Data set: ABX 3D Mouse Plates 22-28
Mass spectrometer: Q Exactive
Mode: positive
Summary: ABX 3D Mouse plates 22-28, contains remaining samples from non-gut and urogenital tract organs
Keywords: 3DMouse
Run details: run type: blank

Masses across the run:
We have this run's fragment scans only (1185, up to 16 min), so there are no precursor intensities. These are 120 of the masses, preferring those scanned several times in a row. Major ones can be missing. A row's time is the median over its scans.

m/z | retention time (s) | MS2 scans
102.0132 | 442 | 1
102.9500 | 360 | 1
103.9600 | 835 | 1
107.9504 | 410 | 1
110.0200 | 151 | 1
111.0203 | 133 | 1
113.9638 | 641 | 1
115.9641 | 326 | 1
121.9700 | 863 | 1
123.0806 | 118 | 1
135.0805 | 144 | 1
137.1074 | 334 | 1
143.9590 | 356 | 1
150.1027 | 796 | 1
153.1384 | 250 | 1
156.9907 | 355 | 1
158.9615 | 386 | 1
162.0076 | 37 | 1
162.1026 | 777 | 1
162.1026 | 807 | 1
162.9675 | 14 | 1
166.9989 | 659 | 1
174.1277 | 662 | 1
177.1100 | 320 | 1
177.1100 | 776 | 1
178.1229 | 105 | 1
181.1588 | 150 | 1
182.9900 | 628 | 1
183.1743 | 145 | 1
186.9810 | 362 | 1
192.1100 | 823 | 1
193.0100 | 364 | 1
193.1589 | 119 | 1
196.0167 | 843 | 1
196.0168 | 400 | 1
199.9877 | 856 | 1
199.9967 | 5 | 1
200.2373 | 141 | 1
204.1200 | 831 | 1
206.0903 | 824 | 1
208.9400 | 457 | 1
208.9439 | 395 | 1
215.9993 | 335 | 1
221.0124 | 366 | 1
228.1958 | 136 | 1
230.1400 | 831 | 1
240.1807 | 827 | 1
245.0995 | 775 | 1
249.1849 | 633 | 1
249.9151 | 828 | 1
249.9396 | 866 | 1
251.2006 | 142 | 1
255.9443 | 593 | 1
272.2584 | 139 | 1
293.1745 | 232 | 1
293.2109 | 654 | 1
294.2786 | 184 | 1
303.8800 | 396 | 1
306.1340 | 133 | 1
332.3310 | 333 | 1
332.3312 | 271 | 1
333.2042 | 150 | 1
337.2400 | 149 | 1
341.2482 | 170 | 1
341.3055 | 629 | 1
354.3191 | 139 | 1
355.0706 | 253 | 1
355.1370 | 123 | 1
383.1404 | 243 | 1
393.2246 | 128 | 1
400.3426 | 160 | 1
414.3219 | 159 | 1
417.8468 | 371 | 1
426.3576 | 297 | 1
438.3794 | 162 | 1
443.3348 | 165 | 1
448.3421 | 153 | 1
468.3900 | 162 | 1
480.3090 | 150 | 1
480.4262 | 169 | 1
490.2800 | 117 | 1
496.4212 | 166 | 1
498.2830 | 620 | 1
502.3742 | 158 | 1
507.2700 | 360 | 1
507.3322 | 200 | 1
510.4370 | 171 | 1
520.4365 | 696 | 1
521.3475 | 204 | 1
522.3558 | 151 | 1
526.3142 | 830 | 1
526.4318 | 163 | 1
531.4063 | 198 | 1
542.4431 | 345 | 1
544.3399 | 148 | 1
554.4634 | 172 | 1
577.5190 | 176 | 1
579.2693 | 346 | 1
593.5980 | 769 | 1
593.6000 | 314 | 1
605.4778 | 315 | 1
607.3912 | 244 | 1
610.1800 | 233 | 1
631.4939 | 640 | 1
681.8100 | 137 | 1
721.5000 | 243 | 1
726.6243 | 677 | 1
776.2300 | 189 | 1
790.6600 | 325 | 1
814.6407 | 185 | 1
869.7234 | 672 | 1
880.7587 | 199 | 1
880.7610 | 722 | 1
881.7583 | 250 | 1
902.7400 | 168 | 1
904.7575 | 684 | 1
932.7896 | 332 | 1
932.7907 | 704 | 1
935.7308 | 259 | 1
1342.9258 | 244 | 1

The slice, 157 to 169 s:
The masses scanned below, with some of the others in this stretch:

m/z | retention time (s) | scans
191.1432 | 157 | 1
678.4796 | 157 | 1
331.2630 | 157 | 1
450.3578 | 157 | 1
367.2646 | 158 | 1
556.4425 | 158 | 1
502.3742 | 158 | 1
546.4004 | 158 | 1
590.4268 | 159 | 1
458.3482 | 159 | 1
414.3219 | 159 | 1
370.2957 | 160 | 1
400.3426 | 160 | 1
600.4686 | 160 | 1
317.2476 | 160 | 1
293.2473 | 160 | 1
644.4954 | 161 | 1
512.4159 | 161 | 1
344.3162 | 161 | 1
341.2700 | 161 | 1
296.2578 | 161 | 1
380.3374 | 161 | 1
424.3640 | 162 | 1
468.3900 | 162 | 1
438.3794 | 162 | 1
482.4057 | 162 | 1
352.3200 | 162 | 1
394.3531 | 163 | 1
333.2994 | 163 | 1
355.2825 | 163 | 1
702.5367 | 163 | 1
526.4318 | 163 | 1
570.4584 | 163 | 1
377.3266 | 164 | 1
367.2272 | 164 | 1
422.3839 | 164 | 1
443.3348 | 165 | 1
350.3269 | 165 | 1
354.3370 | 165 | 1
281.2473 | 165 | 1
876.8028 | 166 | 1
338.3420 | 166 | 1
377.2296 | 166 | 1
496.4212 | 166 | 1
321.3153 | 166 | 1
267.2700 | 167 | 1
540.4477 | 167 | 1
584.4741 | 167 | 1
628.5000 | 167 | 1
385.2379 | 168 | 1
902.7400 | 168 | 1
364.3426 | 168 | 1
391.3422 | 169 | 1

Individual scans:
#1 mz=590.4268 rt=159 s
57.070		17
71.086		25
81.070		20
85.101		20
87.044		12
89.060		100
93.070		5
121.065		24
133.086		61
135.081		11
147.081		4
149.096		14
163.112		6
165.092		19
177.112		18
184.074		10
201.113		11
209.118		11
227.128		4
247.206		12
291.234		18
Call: Tentatively CCCCCCCCCc1ccc(OCCOCCOCCOCCOCCOCCOCCOCCO)cc1 or a related isomer (C31H56O9, [M+NH4]+). Class: Phenol ethers.
Ranked candidates for C31H56O9 [M+NH4]+: CCCCCCCCCc1ccc(OCCOCCOCCOCCOCCOCCOCCOCCO)cc1 42% | CCCCCCC(C)(C)c1ccc(OCCOCCOCCOCCOCCOCCOCCOCCO)cc1 7% | CCC(C)CCC(CC)c1ccc(OCCOCCOCCOCCOCCOCCOCCOCCO)cc1 3% | other 48%
Peaks: 57.070: C4H9+ | 71.086: C5H11+ | 81.070: C6H9+ | 85.101: C6H13+ | 87.044: C4H7O2+ | 93.070: C7H9+ | 121.065: C8H9O+ | 135.081: C9H11O+ | 147.081: C10H11O+ | 149.096: C10H13O+ | 163.112: C11H15O+ | 165.092: C10H13O2+ | 201.113: C10H17O4+ | 209.118: C12H17O3+ | 227.128: C12H19O4+ | 247.206: C17H27O+ | 291.234: C19H31O2+

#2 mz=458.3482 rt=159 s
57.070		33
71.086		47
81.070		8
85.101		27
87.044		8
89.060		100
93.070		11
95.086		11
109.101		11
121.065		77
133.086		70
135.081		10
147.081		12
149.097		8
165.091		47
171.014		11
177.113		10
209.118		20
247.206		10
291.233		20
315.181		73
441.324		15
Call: C25H48NO6+; most likely C25H44O6 as [M+NH4]+. No structure assigned. Class: Benzene and substituted derivatives.
Ranked candidates for C25H44O6 [M+NH4]+: CCCCCCC(C)(C)c1ccc(OCCOCCOCCOCCOCCO)cc1 28% | CCCCCCCCCc1ccc(OCCOCCOCCOCCOCCO)cc1 14% | other 58%
Peaks: 57.070: C4H9+ | 71.086: C5H11+ | 81.070: C6H9+ | 85.101: C6H13+ | 87.044: C4H7O2+ | 93.070: C7H9+ | 95.086: C7H11+ | 109.101: C8H13+ | 121.065: C8H9O+ | 135.081: C9H11O+ | 147.081: C10H11O+ | 149.097: C10H13O+ | 165.091: C10H13O2+ | 209.118: C12H17O3+ | 247.206: C17H27O+ | 315.181: C16H27O6+

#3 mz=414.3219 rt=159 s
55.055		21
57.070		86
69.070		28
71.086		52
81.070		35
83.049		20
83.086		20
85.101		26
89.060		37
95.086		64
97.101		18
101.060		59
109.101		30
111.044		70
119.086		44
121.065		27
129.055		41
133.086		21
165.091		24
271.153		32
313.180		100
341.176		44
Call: Ion formula probably C23H44NO5+.
Peaks: 55.055: C4H7+ | 57.070: C4H9+ | 69.070: C5H9+ | 71.086: C5H11+ | 81.070: C6H9+ | 83.049: C5H7O+ | 83.086: C6H11+ | 85.101: C6H13+ | 95.086: C7H11+ | 97.101: C7H13+ | 101.060: C5H9O2+ | 109.101: C8H13+ | 111.044: C6H7O2+ | 119.086: C9H11+ | 121.065: C8H9O+ | 129.055: C6H9O3+ | 165.091: C10H13O2+

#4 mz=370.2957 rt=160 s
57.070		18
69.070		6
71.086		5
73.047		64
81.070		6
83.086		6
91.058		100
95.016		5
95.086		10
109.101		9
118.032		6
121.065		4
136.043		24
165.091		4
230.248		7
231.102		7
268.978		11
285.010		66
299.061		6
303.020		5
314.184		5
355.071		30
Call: Likely siloxane background ion.

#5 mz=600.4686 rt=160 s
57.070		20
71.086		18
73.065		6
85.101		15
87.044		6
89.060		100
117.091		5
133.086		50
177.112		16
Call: Level 2: Polidocanol | C30H62O10 | [M+NH4]+ | CCCCCCCCCCCCOCCOCCOCCOCCOCCOCCOCCOCCOCCO Branching and double-bond position are not determined by this spectrum. Class: Organooxygen compounds.
Peaks: 57.070: C4H9+ | 71.086: C5H11+ | 73.065: C4H9O+ | 85.101: C6H13+ | 87.044: C4H7O2+ | 89.060: C4H9O2+ | 117.091: C6H13O2+ | 133.086: C6H13O3+ | 177.112: C8H17O4+

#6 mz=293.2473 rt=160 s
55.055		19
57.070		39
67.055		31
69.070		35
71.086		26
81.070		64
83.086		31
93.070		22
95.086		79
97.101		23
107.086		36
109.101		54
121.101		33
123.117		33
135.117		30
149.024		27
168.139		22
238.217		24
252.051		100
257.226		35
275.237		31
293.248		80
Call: Composition C19H33O2+; not identified further.
Peaks: 55.055: C4H7+ | 57.070: C4H9+ | 67.055: C5H7+ | 69.070: C5H9+ | 71.086: C5H11+ | 81.070: C6H9+ | 83.086: C6H11+ | 93.070: C7H9+ | 95.086: C7H11+ | 97.101: C7H13+ | 107.086: C8H11+ | 109.101: C8H13+ | 121.101: C9H13+ | 123.117: C9H15+ | 135.117: C10H15+ | 257.226: C19H29+ loss of 2 H2O | 275.237: C19H31O+ loss of H2O | 293.248: precursor

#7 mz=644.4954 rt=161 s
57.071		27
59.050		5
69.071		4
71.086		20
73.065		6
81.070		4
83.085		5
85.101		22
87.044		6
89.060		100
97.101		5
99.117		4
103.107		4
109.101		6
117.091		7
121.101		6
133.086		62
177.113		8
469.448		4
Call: Tentatively CCCCCCCCCCCCOCCOCCOCCOCCOCCOCCOCCOCCOCCOCCO or a related isomer (C32H66O11, [M+NH4]+). Class: Organooxygen compounds.
Peaks: 57.071: C4H9+ | 59.050: C3H7O+ | 69.071: C5H9+ | 71.086: C5H11+ | 73.065: C4H9O+ | 81.070: C6H9+ | 83.085: C6H11+ | 85.101: C6H13+ | 87.044: C4H7O2+ | 89.060: C4H9O2+ | 97.101: C7H13+ | 99.117: C7H15+ | 109.101: C8H13+ | 117.091: C6H13O2+ | 121.101: C9H13+ | 133.086: C6H13O3+ | 177.113: C8H17O4+

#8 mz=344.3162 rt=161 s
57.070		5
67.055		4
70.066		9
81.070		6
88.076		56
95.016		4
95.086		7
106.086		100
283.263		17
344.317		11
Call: Likely N,N-bis(2-hydroxyethyl)hexadecanamide, CCCCCCCCCCCCCCCC(=O)N(CCO)CCO or a close isomer (C20H41NO3, [M+H]+). Class: Fatty Acyls.
Peaks: 57.070: C4H9+ | 67.055: C5H7+ | 70.066: C4H8N+ | 81.070: C6H9+ | 88.076: C4H10NO+ | 95.086: C7H11+ | 106.086: C4H12NO2+ | 283.263: C18H35O2+ loss of C2H7NO | 344.317: precursor

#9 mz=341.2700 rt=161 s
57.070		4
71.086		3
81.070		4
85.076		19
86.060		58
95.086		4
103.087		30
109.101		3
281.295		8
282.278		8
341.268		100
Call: By mass alone: 103.087 C4H11N2O+, 95.086 C7H11+, 86.060 C4H8NO+, 85.076 C4H9N2+, 81.070 C6H9+, 57.070 C4H9+.

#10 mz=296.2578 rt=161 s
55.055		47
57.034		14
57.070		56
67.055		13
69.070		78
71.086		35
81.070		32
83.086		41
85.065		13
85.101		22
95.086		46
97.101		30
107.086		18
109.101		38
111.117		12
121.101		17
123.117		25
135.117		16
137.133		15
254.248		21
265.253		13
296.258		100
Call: Level 3: related to FA 18:2;O, with +HN -O (-0.9840 Da). That gives C18H33NO2 ([M+H]+). The scaffold is a hypothesis.
Peaks: 55.055: C4H7+ | 57.070: C4H9+ | 67.055: C5H7+ | 69.070: C5H9+ | 71.086: C5H11+ | 81.070: C6H9+ | 83.086: C6H11+ | 85.065: C5H9O+ | 85.101: C6H13+ | 95.086: C7H11+ | 97.101: C7H13+ | 107.086: C8H11+ | 109.101: C8H13+ | 111.117: C8H15+ | 121.101: C9H13+ | 123.117: C9H15+ | 135.117: C10H15+ | 137.133: C10H17+ | 296.258: precursor

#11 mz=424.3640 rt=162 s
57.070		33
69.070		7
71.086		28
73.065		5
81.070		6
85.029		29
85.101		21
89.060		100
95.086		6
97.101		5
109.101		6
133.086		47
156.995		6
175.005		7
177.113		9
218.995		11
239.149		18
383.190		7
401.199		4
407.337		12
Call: Tentatively Laureth-5, CCCCCCCCCCCCOCCOCCOCCOCCOCCO or a related isomer (C22H46O6, [M+NH4]+). Class: Organooxygen compounds.
Peaks: 57.070: C4H9+ | 69.070: C5H9+ | 71.086: C5H11+ | 73.065: C4H9O+ | 81.070: C6H9+ | 85.029: C4H5O2+ | 85.101: C6H13+ | 95.086: C7H11+ | 97.101: C7H13+ | 109.101: C8H13+ | 239.149: C10H23O6+ | 407.337: C22H47O6+ loss of NH3

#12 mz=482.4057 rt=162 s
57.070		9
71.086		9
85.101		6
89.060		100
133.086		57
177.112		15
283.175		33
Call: C25H56NO7+; most likely C25H52O7 as [M+NH4]+. No structure assigned. Class: Organooxygen compounds.
Ranked candidates for C25H52O7 [M+NH4]+: CCCCCCCCCCCCCOCCOCCOCCOCCOCCOCCO 27% | CCCCCCCCCCCC(C)OCCOCCOCCOCCOCCOCCO (in silico) 8% | other 65%
Peaks: 57.070: C4H9+ | 71.086: C5H11+ | 85.101: C6H13+ | 283.175: C12H27O7+

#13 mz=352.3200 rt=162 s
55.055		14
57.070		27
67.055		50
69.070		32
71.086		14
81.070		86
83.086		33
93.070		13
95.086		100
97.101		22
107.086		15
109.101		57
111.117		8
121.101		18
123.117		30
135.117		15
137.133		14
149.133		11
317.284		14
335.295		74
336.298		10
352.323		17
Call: Tentatively the lipid FA 22:3 (C22H38O2, [M+NH4]+).
Peaks: 55.055: C4H7+ | 57.070: C4H9+ | 67.055: C5H7+ | 69.070: C5H9+ | 71.086: C5H11+ | 81.070: C6H9+ | 83.086: C6H11+ | 93.070: C7H9+ | 95.086: C7H11+ | 97.101: C7H13+ | 107.086: C8H11+ | 109.101: C8H13+ | 111.117: C8H15+ | 121.101: C9H13+ | 123.117: C9H15+ | 135.117: C10H15+ | 137.133: C10H17+ | 149.133: C11H17+ | 317.284: C22H37O+ loss of H2O + NH3 | 335.295: C22H39O2+ loss of NH3 | 352.323: precursor

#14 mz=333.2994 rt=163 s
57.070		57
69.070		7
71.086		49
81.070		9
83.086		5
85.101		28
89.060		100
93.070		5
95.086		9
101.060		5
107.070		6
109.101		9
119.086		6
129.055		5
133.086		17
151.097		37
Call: C19H41O4+; most likely C19H40O4 as [M+H]+. No structure assigned. Class: Organooxygen compounds.
Ranked candidates for C19H40O4 [M+H]+: 2-[2-(2-tridecoxyethoxy)ethoxy]ethanol, CCCCCCCCCCCCCOCCOCCOCCO 55% | 2-[2-[2-(11-methyldodecoxy)ethoxy]ethoxy]ethanol, CC(C)CCCCCCCCCCOCCOCCOCCO 4% | other 41%
Peaks: 57.070: C4H9+ | 69.070: C5H9+ | 71.086: C5H11+ | 81.070: C6H9+ | 83.086: C6H11+ | 85.101: C6H13+ | 93.070: C7H9+ | 95.086: C7H11+ | 101.060: C5H9O2+ | 107.070: C4H11O3+ | 109.101: C8H13+ | 119.086: C9H11+ | 151.097: C6H15O4+

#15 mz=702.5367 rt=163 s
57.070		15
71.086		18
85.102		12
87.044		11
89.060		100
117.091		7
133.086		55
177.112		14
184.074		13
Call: C35H76NO12+; most likely C35H72O12 as [M+NH4]+. No structure assigned. Class: Organooxygen compounds.
Peaks: 57.070: C4H9+ | 71.086: C5H11+ | 85.102: C6H13+ | 87.044: C4H7O2+ | 89.060: C4H9O2+ | 117.091: C6H13O2+ | 133.086: C6H13O3+ | 177.112: C8H17O4+

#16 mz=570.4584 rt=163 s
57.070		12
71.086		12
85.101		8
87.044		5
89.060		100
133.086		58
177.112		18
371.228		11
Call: C29H64NO9+; most likely C29H60O9 as [M+NH4]+. No structure assigned. Class: Organooxygen compounds.
Ranked candidates for C29H60O9 [M+NH4]+: CCCCCCCCCCCC(C)OCCOCCOCCOCCOCCOCCOCCOCCO 26% | CCCCCCCCCCCCCOCCOCCOCCOCCOCCOCCOCCOCCO 14% | CCCCCCCCCCC(CC)OCCOCCOCCOCCOCCOCCOCCOCCO (in silico) 4% | CCCCCCC(CCCCCC)OCCOCCOCCOCCOCCOCCOCCOCCO (in silico) 3% | other 53%
Peaks: 57.070: C4H9+ | 71.086: C5H11+ | 85.101: C6H13+ | 87.044: C4H7O2+ | 89.060: C4H9O2+ | 133.086: C6H13O3+ | 177.112: C8H17O4+ | 371.228: C16H35O9+

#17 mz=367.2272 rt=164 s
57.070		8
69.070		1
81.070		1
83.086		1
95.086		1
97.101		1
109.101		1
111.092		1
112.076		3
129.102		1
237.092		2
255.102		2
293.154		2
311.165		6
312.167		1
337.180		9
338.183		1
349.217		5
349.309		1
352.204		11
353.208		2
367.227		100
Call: Precursor ion composition C24H31O3+; no structure assigned.
Peaks: 57.070: C4H9+ | 69.070: C5H9+ | 81.070: C6H9+ | 83.086: C6H11+ | 95.086: C7H11+ | 97.101: C7H13+ | 109.101: C8H13+ | 237.092: C16H13O2+ | 255.102: C16H15O3+ | 293.154: C20H21O2+ loss of C4H10O | 311.165: C20H23O3+ loss of C4H8 | 337.180: C22H25O3+ loss of C2H6 | 349.217: C24H29O2+ loss of H2O | 352.204: C23H28O3+• | 367.227: precursor

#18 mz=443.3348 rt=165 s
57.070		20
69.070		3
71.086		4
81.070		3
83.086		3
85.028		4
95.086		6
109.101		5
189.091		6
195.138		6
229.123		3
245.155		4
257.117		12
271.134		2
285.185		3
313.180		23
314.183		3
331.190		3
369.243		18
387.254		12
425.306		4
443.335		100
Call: Composition C23H48NaO6+; not identified further. This ion alone may not settle the call.

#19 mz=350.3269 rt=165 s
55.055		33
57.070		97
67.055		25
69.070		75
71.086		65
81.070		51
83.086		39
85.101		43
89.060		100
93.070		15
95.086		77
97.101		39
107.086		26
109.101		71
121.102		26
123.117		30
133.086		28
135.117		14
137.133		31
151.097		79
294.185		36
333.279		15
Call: Elutes with scan 14, and together they fit one molecule, C19H40O4, as [M+H]+ there and [M+NH4]+ here. Tentatively 2-[2-(2-tridecoxyethoxy)ethoxy]ethanol, CCCCCCCCCCCCCOCCOCCOCCO or a related isomer (C19H40O4, [M+NH4]+).
Ranked candidates for C19H40O4 [M+NH4]+: 2-[2-(2-tridecoxyethoxy)ethoxy]ethanol, CCCCCCCCCCCCCOCCOCCOCCO 38% | 2-[2-(2-tridecan-2-yloxyethoxy)ethoxy]ethanol, CCCCCCCCCCCC(C)OCCOCCOCCO 5% | 2-[2-[2-(11-methyldodecoxy)ethoxy]ethoxy]ethanol, CC(C)CCCCCCCCCCOCCOCCOCCO 4% | other 53%
Peaks: 55.055: C4H7+ | 57.070: C4H9+ | 67.055: C5H7+ | 69.070: C5H9+ | 71.086: C5H11+ | 81.070: C6H9+ | 83.086: C6H11+ | 85.101: C6H13+ | 93.070: C7H9+ | 95.086: C7H11+ | 97.101: C7H13+ | 107.086: C8H11+ | 109.101: C8H13+ | 121.102: C9H13+ | 123.117: C9H15+ | 135.117: C10H15+ | 137.133: C10H17+ | 151.097: C6H15O4+

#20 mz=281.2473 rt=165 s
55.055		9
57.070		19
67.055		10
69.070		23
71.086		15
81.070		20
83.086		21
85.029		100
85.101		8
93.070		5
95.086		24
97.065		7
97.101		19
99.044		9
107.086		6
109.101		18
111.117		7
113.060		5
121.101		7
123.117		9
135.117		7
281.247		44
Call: C18H33O2+; most likely C18H32O2 as [M+H]+. No structure assigned.
Ranked candidates for C18H32O2 [M+H]+: CCCCCCCCCCCCC1CC(=O)C=C(C)O1 (in silico) 13% | 5,5-dihexylcyclohexane-1,3-dione, CCCCCCC1(CCCCCC)CC(=O)CC(=O)C1 7% | other 80%
Peaks: 55.055: C4H7+ | 57.070: C4H9+ | 67.055: C5H7+ | 69.070: C5H9+ | 71.086: C5H11+ | 81.070: C6H9+ | 83.086: C6H11+ | 85.029: C4H5O2+ | 85.101: C6H13+ | 93.070: C7H9+ | 95.086: C7H11+ | 97.065: C6H9O+ | 97.101: C7H13+ | 99.044: C5H7O2+ | 107.086: C8H11+ | 109.101: C8H13+ | 111.117: C8H15+ | 113.060: C6H9O2+ | 121.101: C9H13+ | 123.117: C9H15+ | 135.117: C10H15+ | 281.247: precursor

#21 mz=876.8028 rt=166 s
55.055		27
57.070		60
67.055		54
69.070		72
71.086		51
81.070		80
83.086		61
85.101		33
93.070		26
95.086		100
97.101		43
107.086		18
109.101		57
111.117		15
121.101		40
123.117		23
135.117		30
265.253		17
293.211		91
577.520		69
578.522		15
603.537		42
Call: [M+NH4]+ of TG 52:2, C55H102O6 (rule-based lipid annotation). Sum composition; the individual chains are not resolved.
Peaks: 55.055: C4H7+ | 57.070: C4H9+ | 67.055: C5H7+ | 69.070: C5H9+ | 71.086: C5H11+ | 81.070: C6H9+ | 83.086: C6H11+ | 85.101: C6H13+ | 93.070: C7H9+ | 95.086: C7H11+ | 97.101: C7H13+ | 107.086: C8H11+ | 109.101: C8H13+ | 111.117: C8H15+ | 121.101: C9H13+ | 123.117: C9H15+ | 135.117: C10H15+ | 265.253: C18H33O+ | 293.211: C18H29O3+ | 577.520: C37H69O4+ | 603.537: C39H71O4+

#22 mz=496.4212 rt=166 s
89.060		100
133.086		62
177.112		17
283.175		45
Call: C26H58NO7+; most likely C26H54O7 as [M+NH4]+. No structure assigned. Class: Organooxygen compounds.
Peaks: 283.175: C12H27O7+

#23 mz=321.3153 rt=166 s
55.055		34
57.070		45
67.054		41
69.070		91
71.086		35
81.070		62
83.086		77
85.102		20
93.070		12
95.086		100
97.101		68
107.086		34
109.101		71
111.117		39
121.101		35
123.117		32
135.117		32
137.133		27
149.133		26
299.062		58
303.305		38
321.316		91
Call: Composition C22H41O+; not identified further. Class: Fatty Acyls.
Peaks: 55.055: C4H7+ | 57.070: C4H9+ | 67.054: C5H7+ | 69.070: C5H9+ | 71.086: C5H11+ | 81.070: C6H9+ | 83.086: C6H11+ | 85.102: C6H13+ | 93.070: C7H9+ | 95.086: C7H11+ | 97.101: C7H13+ | 107.086: C8H11+ | 109.101: C8H13+ | 111.117: C8H15+ | 121.101: C9H13+ | 123.117: C9H15+ | 135.117: C10H15+ | 137.133: C10H17+ | 149.133: C11H17+ | 303.305: C22H39+ loss of H2O | 321.316: precursor

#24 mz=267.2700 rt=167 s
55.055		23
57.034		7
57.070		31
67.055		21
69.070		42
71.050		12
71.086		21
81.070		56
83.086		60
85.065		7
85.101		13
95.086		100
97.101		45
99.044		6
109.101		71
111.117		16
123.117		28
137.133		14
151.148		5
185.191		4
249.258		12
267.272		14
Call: Tentatively the lipid FOH 18:2 (C18H34O, [M+H]+).
Peaks: 55.055: C4H7+ | 57.034: C3H5O+ | 57.070: C4H9+ | 67.055: C5H7+ | 69.070: C5H9+ | 71.050: C4H7O+ | 71.086: C5H11+ | 81.070: C6H9+ | 83.086: C6H11+ | 85.065: C5H9O+ | 85.101: C6H13+ | 95.086: C7H11+ | 97.101: C7H13+ | 109.101: C8H13+ | 111.117: C8H15+ | 123.117: C9H15+ | 137.133: C10H17+ | 151.148: C11H19+ | 185.191: C12H25O+ loss of C6H10 | 249.258: C18H33+ loss of H2O

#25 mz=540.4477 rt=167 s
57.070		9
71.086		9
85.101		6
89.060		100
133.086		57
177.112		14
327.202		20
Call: Tentatively CCCCCCCCCCCCCCOCCOCCOCCOCCOCCOCCOCCO or a related isomer (C28H58O8, [M+NH4]+). Class: Organooxygen compounds.
Ranked candidates for C28H58O8 [M+NH4]+: CCCCCCCCCCCCCCOCCOCCOCCOCCOCCOCCOCCO 36% | other 64%
Peaks: 57.070: C4H9+ | 71.086: C5H11+ | 85.101: C6H13+ | 327.202: C14H31O8+

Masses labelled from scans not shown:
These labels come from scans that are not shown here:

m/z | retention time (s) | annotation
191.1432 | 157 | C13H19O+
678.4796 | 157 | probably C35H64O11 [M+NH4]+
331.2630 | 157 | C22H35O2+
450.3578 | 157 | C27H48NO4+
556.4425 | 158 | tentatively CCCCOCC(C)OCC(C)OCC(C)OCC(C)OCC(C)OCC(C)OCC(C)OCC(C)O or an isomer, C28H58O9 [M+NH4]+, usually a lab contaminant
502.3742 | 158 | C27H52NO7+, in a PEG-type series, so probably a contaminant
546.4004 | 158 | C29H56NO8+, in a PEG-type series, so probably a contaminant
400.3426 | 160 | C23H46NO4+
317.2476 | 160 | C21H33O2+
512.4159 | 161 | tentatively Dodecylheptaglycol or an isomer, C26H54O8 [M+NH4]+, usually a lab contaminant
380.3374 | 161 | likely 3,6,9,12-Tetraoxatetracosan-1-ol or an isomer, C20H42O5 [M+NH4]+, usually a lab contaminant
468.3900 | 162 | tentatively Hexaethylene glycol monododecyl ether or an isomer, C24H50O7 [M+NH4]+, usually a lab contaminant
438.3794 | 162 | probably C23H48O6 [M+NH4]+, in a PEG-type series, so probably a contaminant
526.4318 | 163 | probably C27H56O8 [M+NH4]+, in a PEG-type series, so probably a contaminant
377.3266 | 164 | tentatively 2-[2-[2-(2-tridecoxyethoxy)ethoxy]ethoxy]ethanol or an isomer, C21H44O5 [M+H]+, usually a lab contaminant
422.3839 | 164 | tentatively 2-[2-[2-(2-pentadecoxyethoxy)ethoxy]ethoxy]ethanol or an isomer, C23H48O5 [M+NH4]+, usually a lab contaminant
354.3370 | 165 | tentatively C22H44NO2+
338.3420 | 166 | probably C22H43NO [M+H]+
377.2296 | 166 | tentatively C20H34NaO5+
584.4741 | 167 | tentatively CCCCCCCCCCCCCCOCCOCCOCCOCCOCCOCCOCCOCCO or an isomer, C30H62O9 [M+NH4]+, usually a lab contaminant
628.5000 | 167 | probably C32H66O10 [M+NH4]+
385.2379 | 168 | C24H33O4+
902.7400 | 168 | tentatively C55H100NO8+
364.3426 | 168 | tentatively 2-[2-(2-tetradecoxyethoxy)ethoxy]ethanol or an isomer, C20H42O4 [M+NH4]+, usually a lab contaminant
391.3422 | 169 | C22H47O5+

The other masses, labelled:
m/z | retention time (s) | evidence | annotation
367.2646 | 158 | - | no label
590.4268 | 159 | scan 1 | tentatively CCCCCCCCCc1ccc(OCCOCCOCCOCCOCCOCCOCCOCCO)cc1 or an isomer, C31H56O9 [M+NH4]+, usually a lab contaminant
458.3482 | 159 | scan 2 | probably C25H44O6 [M+NH4]+, in a PEG-type series, so probably a contaminant
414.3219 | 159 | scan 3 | tentatively C23H44NO5+, in a PEG-type series, so probably a contaminant
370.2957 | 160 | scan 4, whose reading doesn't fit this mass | likely a PEG-type polymer or detergent, one of a series 44.026 Da apart in neutral mass
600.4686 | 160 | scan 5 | putatively Polidocanol or an isomer, C30H62O10 [M+NH4]+, usually a lab contaminant
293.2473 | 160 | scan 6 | C19H33O2+
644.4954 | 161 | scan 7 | tentatively CCCCCCCCCCCCOCCOCCOCCOCCOCCOCCOCCOCCOCCOCCO or an isomer, C32H66O11 [M+NH4]+, usually a lab contaminant
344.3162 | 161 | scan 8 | likely N,N-bis(2-hydroxyethyl)hexadecanamide or an isomer, C20H41NO3 [M+H]+, usually a lab contaminant
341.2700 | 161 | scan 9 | no label
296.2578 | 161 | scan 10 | probably C18H33NO2 [M+H]+
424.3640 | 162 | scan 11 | tentatively Laureth-5 or an isomer, C22H46O6 [M+NH4]+, usually a lab contaminant
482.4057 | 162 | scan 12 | probably C25H52O7 [M+NH4]+, in a PEG-type series, so probably a contaminant
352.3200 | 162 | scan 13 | tentatively FA 22:3, C22H38O2 [M+NH4]+
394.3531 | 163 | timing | probably [M+NH4]+ of the molecule that gives 377.3266 (C21H44O5), usually a lab contaminant
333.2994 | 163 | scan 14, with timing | probably [M+H]+ of the molecule that gives 350.3269 (tentatively 2-[2-(2-tridecoxyethoxy)ethoxy]ethanol or an isomer), usually a lab contaminant
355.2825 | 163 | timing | probably [M+Na]+ of the molecule that gives 350.3269 (tentatively 2-[2-(2-tridecoxyethoxy)ethoxy]ethanol or an isomer), usually a lab contaminant
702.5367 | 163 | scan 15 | probably C35H72O12 [M+NH4]+
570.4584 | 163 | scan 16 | probably C29H60O9 [M+NH4]+, in a PEG-type series, so probably a contaminant
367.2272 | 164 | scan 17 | C24H31O3+
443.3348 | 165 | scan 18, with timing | probably [M+Na]+ of the molecule that gives 438.3794 (C23H48O6), in a PEG-type series, so probably a contaminant
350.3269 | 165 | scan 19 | tentatively 2-[2-(2-tridecoxyethoxy)ethoxy]ethanol or an isomer, C19H40O4 [M+NH4]+, usually a lab contaminant
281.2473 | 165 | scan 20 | probably C18H32O2 [M+H]+
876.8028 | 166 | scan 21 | TG 52:2, C55H102O6 [M+NH4]+
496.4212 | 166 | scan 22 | probably C26H54O7 [M+NH4]+
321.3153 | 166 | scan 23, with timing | probably [M+H-NH3]+ of the molecule that gives 338.3420 (C22H43NO)
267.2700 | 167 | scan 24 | tentatively FOH 18:2, C18H34O [M+H]+
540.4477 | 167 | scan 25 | tentatively CCCCCCCCCCCCCCOCCOCCOCCOCCOCCOCCOCCO or an isomer, C28H58O8 [M+NH4]+, usually a lab contaminant

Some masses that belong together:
- At 162 s, 2 masses probably come from one molecule, C23H48O6, in a PEG-type series, so probably a contaminant: 438.3794 [M+NH4]+ and 443.3348 [M+Na]+.
- At 164 s, 2 masses probably come from one molecule, tentatively 2-[2-[2-(2-tridecoxyethoxy)ethoxy]ethoxy]ethanol or an isomer (C21H44O5), usually a lab contaminant: 377.3266 [M+H]+ and 394.3531 [M+NH4]+.
- At 165 s, 3 masses probably come from one molecule, tentatively 2-[2-(2-tridecoxyethoxy)ethoxy]ethanol or an isomer (C19H40O4), usually a lab contaminant: 350.3269 [M+NH4]+, 333.2994 [M+H]+ and 355.2825 [M+Na]+.
- At 166 s, 2 masses probably come from one molecule, C22H43NO: 338.3420 [M+H]+ and 321.3153 [M+H-NH3]+.